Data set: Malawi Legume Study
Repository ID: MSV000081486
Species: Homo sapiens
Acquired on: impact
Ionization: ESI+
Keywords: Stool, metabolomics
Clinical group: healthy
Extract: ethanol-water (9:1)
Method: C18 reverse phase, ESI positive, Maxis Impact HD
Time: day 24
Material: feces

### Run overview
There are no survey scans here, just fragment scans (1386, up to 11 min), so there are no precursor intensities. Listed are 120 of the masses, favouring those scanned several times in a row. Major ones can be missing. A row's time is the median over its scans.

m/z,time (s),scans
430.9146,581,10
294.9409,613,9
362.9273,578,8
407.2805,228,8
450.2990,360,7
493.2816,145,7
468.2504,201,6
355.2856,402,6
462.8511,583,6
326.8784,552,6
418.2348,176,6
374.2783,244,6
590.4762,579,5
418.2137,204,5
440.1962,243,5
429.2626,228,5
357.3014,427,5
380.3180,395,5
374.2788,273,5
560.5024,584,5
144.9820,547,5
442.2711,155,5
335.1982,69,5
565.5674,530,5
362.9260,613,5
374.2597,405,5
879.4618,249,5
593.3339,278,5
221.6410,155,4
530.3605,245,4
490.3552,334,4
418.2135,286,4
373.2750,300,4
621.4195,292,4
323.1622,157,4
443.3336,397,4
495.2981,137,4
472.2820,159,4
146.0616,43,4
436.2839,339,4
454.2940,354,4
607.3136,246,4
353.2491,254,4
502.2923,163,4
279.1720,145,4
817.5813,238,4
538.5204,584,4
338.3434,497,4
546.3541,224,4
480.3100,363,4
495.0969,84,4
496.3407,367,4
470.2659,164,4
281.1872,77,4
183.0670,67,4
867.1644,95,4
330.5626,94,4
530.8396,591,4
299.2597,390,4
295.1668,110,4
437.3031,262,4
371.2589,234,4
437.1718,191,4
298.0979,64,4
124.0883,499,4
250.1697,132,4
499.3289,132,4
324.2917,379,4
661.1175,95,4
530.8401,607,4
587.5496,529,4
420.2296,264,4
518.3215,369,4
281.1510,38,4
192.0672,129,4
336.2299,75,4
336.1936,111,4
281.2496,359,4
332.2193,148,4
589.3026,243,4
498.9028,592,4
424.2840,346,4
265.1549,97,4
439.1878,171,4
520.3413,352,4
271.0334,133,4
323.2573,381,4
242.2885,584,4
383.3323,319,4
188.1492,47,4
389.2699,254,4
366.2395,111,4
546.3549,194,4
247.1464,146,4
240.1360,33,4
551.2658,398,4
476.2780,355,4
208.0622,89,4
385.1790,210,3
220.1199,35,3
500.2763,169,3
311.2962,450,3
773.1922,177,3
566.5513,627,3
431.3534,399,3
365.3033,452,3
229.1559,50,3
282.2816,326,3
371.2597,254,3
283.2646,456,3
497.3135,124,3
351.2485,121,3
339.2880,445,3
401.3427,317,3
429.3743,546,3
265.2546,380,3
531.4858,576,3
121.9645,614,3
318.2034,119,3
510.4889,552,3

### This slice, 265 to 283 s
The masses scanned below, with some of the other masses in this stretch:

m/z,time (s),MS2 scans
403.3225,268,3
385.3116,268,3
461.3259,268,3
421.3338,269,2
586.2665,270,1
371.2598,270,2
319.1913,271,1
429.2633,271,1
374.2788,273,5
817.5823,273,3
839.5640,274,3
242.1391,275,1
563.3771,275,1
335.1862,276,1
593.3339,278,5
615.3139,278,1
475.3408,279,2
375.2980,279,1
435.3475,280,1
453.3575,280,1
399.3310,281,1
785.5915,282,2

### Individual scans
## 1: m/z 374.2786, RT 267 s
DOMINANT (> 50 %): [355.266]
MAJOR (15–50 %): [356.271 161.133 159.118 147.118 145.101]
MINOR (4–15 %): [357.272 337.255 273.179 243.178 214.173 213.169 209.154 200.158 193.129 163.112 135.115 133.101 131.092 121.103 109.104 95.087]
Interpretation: Formula candidates: C22H36N3O2+ 0.57. Top candidate: [M+H]+ of C22H35N3O2. Under C22H36N3O2+: fragments: 163.112 C11H15O+, 161.133 C12H17+, 159.118 C12H15+, 147.118 C11H15+, 145.101 C11H13+, 133.101 C10H13+. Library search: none.

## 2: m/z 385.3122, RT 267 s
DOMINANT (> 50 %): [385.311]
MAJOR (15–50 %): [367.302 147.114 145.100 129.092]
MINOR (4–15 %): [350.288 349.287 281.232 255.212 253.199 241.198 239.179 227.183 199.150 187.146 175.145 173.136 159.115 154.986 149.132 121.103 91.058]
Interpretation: Mass differences fit H2O to 367.302. Assigned product ions: 367.302 C26H39O+, 255.212 C19H27+, 145.100 C11H13+, 129.092 C7H13O2+. Ion formula probably C26H41O2+. (p = 0.57)

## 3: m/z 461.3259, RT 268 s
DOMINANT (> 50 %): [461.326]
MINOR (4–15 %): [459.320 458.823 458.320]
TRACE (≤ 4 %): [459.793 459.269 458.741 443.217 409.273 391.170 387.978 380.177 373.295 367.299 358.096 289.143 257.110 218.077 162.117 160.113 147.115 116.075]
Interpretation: Ion formula probably C28H45O5+. A better scan would help confirm this.

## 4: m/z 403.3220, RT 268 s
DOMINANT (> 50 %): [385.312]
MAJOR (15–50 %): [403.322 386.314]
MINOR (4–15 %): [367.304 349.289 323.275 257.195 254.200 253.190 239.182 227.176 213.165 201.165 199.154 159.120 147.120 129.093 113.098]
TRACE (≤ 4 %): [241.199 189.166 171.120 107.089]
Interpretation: Mass differences fit H2O to 385.312, 2 H2O to 367.304. Peaks explained: 385.312 C26H41O2+, 367.304 C26H39O+, 349.289 C26H37+. [M+H-2H2O]+ of C26H46O5; a weak lead is CC(CCC(O)CCO)C1CCC2C3C(O)CC4CC(O)CCC4(C)C3CC(O)C12C or something close to it. (p = 0.65) Class: Steroids and steroid derivatives.

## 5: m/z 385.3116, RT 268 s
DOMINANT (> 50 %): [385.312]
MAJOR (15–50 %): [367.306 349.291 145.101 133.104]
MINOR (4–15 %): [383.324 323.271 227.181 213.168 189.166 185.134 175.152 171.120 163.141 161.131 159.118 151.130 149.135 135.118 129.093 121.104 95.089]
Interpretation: Mass differences fit 2 H2O to 349.291. Assigned ions: 349.291 C26H37+, 149.135 C11H17+, 145.101 C11H13+, 133.104 C10H13+. Ion formula probably C26H41O2+.

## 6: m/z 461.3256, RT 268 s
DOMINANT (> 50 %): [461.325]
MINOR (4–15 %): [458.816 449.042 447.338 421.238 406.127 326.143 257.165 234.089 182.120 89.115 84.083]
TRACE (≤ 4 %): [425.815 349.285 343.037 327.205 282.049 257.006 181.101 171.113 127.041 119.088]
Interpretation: Ion formula probably C28H45O5+. A better scan would help confirm this.

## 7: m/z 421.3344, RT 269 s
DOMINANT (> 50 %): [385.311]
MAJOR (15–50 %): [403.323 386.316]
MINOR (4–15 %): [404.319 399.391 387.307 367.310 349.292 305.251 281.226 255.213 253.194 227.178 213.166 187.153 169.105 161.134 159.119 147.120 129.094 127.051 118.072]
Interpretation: Comes out with scan 4, and the two masses fit one molecule, C26H46O5, as [M+H-2H2O]+ there and [M+H-H2O]+ here. So this ion is probably C26H45O4+.

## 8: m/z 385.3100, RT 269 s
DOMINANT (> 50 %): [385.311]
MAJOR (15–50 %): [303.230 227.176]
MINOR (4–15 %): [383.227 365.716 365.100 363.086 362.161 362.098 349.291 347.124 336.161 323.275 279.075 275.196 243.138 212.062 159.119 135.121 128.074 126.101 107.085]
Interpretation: Mass differences fit 2 H2O to 349.291. Ion formula probably C26H41O2+. A better scan would help confirm this.

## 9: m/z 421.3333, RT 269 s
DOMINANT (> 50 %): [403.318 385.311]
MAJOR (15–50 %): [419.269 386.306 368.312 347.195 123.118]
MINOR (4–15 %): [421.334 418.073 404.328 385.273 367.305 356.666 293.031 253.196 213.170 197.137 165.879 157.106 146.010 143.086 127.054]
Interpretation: Elutes with scan 4, and together they fit one molecule, C26H46O5, as [M+H-2H2O]+ there and [M+H-H2O]+ here. The ion is then C26H45O4+.
Possible structures for C26H44O4 [M+H]+ (probability): 0.26 Obeticholic acid, CCC1C(O)C2C3CCC(C(C)CCC(=O)O)C3(C)CCC2C2(C)CCC(O)CC12 | 0.15 COC(=O)CCC(C)C1CCC2C3C(CCC12C)C1(C)CCC(O)CC1CC3(C)O | 0.08 CCC1(O)CC2CC(O)CCC2(C)C2CCC3(C)C(C(C)CCC(=O)O)CCC3C21 | 0.04 COC(=O)CCC(C)C1CCC2C3C(O)C(C)C4CC(O)CCC4(C)C3CCC12C | 0.47 not listed

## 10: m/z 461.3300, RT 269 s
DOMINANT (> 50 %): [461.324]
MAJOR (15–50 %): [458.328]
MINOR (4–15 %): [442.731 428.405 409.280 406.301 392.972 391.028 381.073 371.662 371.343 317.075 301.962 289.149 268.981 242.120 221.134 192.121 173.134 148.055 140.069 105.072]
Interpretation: Ion formula probably C28H45O5+. A better scan would help confirm this.

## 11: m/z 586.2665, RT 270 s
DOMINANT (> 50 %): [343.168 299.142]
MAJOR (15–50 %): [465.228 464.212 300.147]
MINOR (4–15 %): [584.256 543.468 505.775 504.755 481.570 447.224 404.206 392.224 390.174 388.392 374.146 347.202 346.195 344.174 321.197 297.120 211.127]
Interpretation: Formula candidates: C31H40NO10+ 0.28. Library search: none.

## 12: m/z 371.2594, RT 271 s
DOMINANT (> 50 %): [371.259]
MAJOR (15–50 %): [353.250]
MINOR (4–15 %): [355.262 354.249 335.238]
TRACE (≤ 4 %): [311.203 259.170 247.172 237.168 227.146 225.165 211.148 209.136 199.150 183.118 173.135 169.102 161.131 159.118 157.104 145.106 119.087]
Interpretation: Fragments: 353.250 C24H33O2+, 335.238 C24H31O+. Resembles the [M+H-2H2O]+ spectrum of 2b-Hydroxycholate (CC(CCC(=O)O)C1CCC2C3C(O)CC4CC(O)C(O)CC4(C)C3CC(O)C12C, m/z 389.2686); the precursor differs by -H2O. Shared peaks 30, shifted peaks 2. Ion formula C24H35O3+. The formula is firmer than the structure.

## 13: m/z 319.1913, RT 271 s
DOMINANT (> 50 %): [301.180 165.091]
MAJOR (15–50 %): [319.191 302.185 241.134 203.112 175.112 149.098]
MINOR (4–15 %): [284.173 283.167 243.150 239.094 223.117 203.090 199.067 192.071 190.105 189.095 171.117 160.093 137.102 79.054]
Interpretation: Fragments: 301.180 C19H25O3+, 175.112 C12H15O+, 171.117 C13H15+, 165.091 C10H13O2+, 149.098 C10H13O+, 79.054 C6H7+. Composition C19H27O4+; not identified further. (p = 0.95)

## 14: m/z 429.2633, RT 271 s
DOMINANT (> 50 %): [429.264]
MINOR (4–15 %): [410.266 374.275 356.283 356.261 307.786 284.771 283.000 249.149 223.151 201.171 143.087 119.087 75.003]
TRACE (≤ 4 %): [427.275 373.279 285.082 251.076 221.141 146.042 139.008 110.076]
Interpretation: Ion formula probably C24H38NaO5+. A better scan would help confirm this.

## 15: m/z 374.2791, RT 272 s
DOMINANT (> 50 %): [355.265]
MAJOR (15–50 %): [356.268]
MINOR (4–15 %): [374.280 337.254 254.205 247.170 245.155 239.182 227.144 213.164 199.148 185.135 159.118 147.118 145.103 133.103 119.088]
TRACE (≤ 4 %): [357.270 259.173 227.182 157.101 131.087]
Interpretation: Formula candidates: C22H36N3O2+ 0.79. Top candidate: [M+H]+ of C22H35N3O2. Under C22H36N3O2+: fragments: 239.182 C18H23+, 145.103 C11H13+. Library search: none.

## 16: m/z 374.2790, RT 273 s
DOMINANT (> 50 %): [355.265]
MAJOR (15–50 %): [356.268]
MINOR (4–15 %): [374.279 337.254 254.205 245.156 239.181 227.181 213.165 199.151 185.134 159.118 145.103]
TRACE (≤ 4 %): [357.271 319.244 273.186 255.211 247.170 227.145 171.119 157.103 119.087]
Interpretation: Formula candidates: C22H36N3O2+ 0.79. Top candidate: [M+H]+ of C22H35N3O2. Under C22H36N3O2+: fragments: 239.181 C18H23+, 159.118 C12H15+. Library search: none.

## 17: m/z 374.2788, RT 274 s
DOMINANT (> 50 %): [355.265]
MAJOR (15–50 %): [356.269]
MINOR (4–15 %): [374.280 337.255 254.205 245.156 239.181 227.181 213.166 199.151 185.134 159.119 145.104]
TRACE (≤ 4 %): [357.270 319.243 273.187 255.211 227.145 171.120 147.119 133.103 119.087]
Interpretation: Formula candidates: C22H36N3O2+ 0.77. Top candidate: [M+H]+ of C22H35N3O2. Under C22H36N3O2+: fragment formulas: 245.156 C16H21O2+, 239.181 C18H23+, 213.166 C16H21+, 199.151 C15H19+, 159.119 C12H15+, 145.104 C11H13+. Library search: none.

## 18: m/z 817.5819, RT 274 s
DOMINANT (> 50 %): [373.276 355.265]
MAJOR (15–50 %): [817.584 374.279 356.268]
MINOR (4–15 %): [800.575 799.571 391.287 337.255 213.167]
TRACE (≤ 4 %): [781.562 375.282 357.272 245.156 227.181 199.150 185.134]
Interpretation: Ion formula probably C48H81O10+. (p = 0.72)

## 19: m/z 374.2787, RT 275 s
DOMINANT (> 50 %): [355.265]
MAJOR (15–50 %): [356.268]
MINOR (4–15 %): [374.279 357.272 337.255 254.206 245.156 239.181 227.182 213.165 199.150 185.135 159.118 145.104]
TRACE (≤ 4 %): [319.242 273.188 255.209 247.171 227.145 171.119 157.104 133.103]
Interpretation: Formula candidates: C22H36N3O2+ 0.75; C20H37N3NaO2+ 0.09. Top candidate: [M+H]+ of C22H35N3O2. Under C22H36N3O2+: assigned product ions: 245.156 C16H21O2+, 239.181 C18H23+, 145.104 C11H13+. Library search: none.

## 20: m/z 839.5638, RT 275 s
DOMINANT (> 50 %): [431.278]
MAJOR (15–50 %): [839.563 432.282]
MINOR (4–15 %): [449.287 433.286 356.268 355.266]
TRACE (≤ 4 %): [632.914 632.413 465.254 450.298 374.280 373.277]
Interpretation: Composition C48H80NaO10+; not identified further. (p = 1.00) Class: Steroids and steroid derivatives.

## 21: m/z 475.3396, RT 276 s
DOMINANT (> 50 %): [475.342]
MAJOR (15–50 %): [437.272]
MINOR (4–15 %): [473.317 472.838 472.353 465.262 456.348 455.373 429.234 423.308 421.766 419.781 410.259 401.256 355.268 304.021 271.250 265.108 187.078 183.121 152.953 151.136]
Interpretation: Ion formula probably C29H47O5+. A better scan would help confirm this.

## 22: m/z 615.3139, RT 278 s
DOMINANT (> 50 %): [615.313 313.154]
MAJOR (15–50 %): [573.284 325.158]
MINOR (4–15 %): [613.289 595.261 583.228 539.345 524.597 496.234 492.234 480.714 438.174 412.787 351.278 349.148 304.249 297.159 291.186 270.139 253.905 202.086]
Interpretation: C33H44N4NaO6+; most likely C33H44N4O6 as [M+Na]+. No structure assigned. A better scan would help confirm this. (p = 0.81).
Possible structures for C33H44N4O6 [M+Na]+ (probability): 0.43 Urobilinogen, CCC1=C(C)C(Cc2[nH]c(Cc3[nH]c(CC4NC(=O)C(C)=C4CC)c(C)c3CCC(=O)O)c(CCC(=O)O)c2C)NC1=O | 0.08 CCC1=C(C)C(Cc2[nH]c(Cc3[nH]c(CC4NC(=O)C(CC)=C4C)c(C)c3CCC(=O)O)c(CCC(=O)O)c2C)NC1=O | 0.49 not listed

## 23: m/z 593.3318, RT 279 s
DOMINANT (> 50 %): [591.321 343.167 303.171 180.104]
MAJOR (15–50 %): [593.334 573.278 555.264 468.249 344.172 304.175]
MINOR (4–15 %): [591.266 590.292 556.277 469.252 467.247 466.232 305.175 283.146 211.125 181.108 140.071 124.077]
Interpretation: Appears at about the same time as scan 22, and the two masses fit one molecule, C33H44N4O6, as [M+Na]+ there and [M+H]+ here. That would make the ion C33H45N4O6+.
Possible structures for C33H44N4O6 [M+H]+ (probability): 0.38 Urobilinogen, CCC1=C(C)C(Cc2[nH]c(Cc3[nH]c(CC4NC(=O)C(C)=C4CC)c(C)c3CCC(=O)O)c(CCC(=O)O)c2C)NC1=O | 0.04 CCC1=C(C)C(Cc2[nH]c(Cc3[nH]c(CC4NC(=O)C(CC)=C4C)c(C)c3CCC(=O)O)c(CCC(=O)O)c2C)NC1=O | 0.03 CCC1=C(C)C(Cc2[nH]c(Cc3[nH]c(C=C4NC(=O)C(C)C4CC)c(C)c3CCC(=O)O)c(CCC(=O)O)c2C)NC1=O | 0.03 C=CC1=C(O)NC(Cc2[nH]c(Cc3[nH]c(C=C4NC(=O)C(C)C4CC)c(C)c3CCC(=O)O)c(CCC(=O)O)c2C)C1C | 0.52 not listed

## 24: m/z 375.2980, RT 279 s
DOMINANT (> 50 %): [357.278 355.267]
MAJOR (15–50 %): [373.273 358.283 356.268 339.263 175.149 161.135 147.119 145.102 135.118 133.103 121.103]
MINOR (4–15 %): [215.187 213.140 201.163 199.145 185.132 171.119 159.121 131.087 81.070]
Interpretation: Low-mass fragments fit 131.087 C10H11+, 121.103 C9H13+. No confident formula. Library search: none.

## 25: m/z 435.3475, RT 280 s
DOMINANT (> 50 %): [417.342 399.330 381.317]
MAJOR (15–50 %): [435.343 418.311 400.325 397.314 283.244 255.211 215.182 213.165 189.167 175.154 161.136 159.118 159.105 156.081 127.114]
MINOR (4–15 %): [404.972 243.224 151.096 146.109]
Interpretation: Mass differences fit H2O to 417.342, 2 H2O to 399.330, 3 H2O to 381.317. Fragment formulas: 417.342 C27H45O3+, 399.330 C27H43O2+, 381.317 C27H41O+. Ion formula probably C27H47O4+. (p = 0.87) Class: Steroids and steroid derivatives.

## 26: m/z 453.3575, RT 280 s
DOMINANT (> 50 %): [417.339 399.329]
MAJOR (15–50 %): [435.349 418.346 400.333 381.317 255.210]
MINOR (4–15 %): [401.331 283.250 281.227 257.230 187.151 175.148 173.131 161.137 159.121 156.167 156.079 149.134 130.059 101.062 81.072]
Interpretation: Peaks explained: 417.339 C27H45O3+, 399.329 C27H43O2+, 381.317 C27H41O+. Composition C27H49O5+; not identified further. (p = 0.97) Class: Steroids and steroid derivatives.

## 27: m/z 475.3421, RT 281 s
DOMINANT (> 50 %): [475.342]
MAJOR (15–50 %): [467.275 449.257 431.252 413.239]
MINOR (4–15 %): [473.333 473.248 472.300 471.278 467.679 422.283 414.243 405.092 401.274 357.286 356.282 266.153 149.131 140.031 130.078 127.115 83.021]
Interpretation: Ion formula probably C29H47O5+. A better scan would help confirm this.

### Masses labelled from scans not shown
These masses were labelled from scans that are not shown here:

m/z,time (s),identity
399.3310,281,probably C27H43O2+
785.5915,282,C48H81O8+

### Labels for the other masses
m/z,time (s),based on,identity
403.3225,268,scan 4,"tentatively CC(CCC(O)CCO)C1CCC2C3C(O)CC4CC(O)CCC4(C)C3CC(O)C12C or an isomer, C26H46O5 [M+H-2H2O]+"
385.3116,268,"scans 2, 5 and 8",tentatively C26H41O2+
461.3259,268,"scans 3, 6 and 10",tentatively C28H45O5+
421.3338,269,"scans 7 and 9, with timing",probably [M+H-H2O]+ of the molecule that gives 403.3225 (C26H46O5)
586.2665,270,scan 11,no label
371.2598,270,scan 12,C24H35O3+
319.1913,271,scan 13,C19H27O4+
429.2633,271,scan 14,tentatively C24H38NaO5+
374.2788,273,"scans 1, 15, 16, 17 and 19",no label
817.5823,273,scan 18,tentatively C48H81O10+
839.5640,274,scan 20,C48H80NaO10+
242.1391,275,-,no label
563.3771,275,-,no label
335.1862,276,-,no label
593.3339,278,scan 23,probably C33H44N4O6 [M+H]+
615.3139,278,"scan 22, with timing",probably [M+Na]+ of the molecule that gives 593.3339 (C33H44N4O6)
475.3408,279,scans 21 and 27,tentatively C29H47O5+
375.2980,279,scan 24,no label
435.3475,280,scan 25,tentatively C27H47O4+
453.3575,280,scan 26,C27H49O5+

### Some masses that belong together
- At 268 s, 2 masses probably come from one molecule, tentatively CC(CCC(O)CCO)C1CCC2C3C(O)CC4CC(O)CCC4(C)C3CC(O)C12C or an isomer (C26H46O5): 403.3225 [M+H-2H2O]+ and 421.3338 [M+H-H2O]+.
- At 278 s, 2 masses probably come from one molecule, C33H44N4O6: 593.3339 [M+H]+ and 615.3139 [M+Na]+.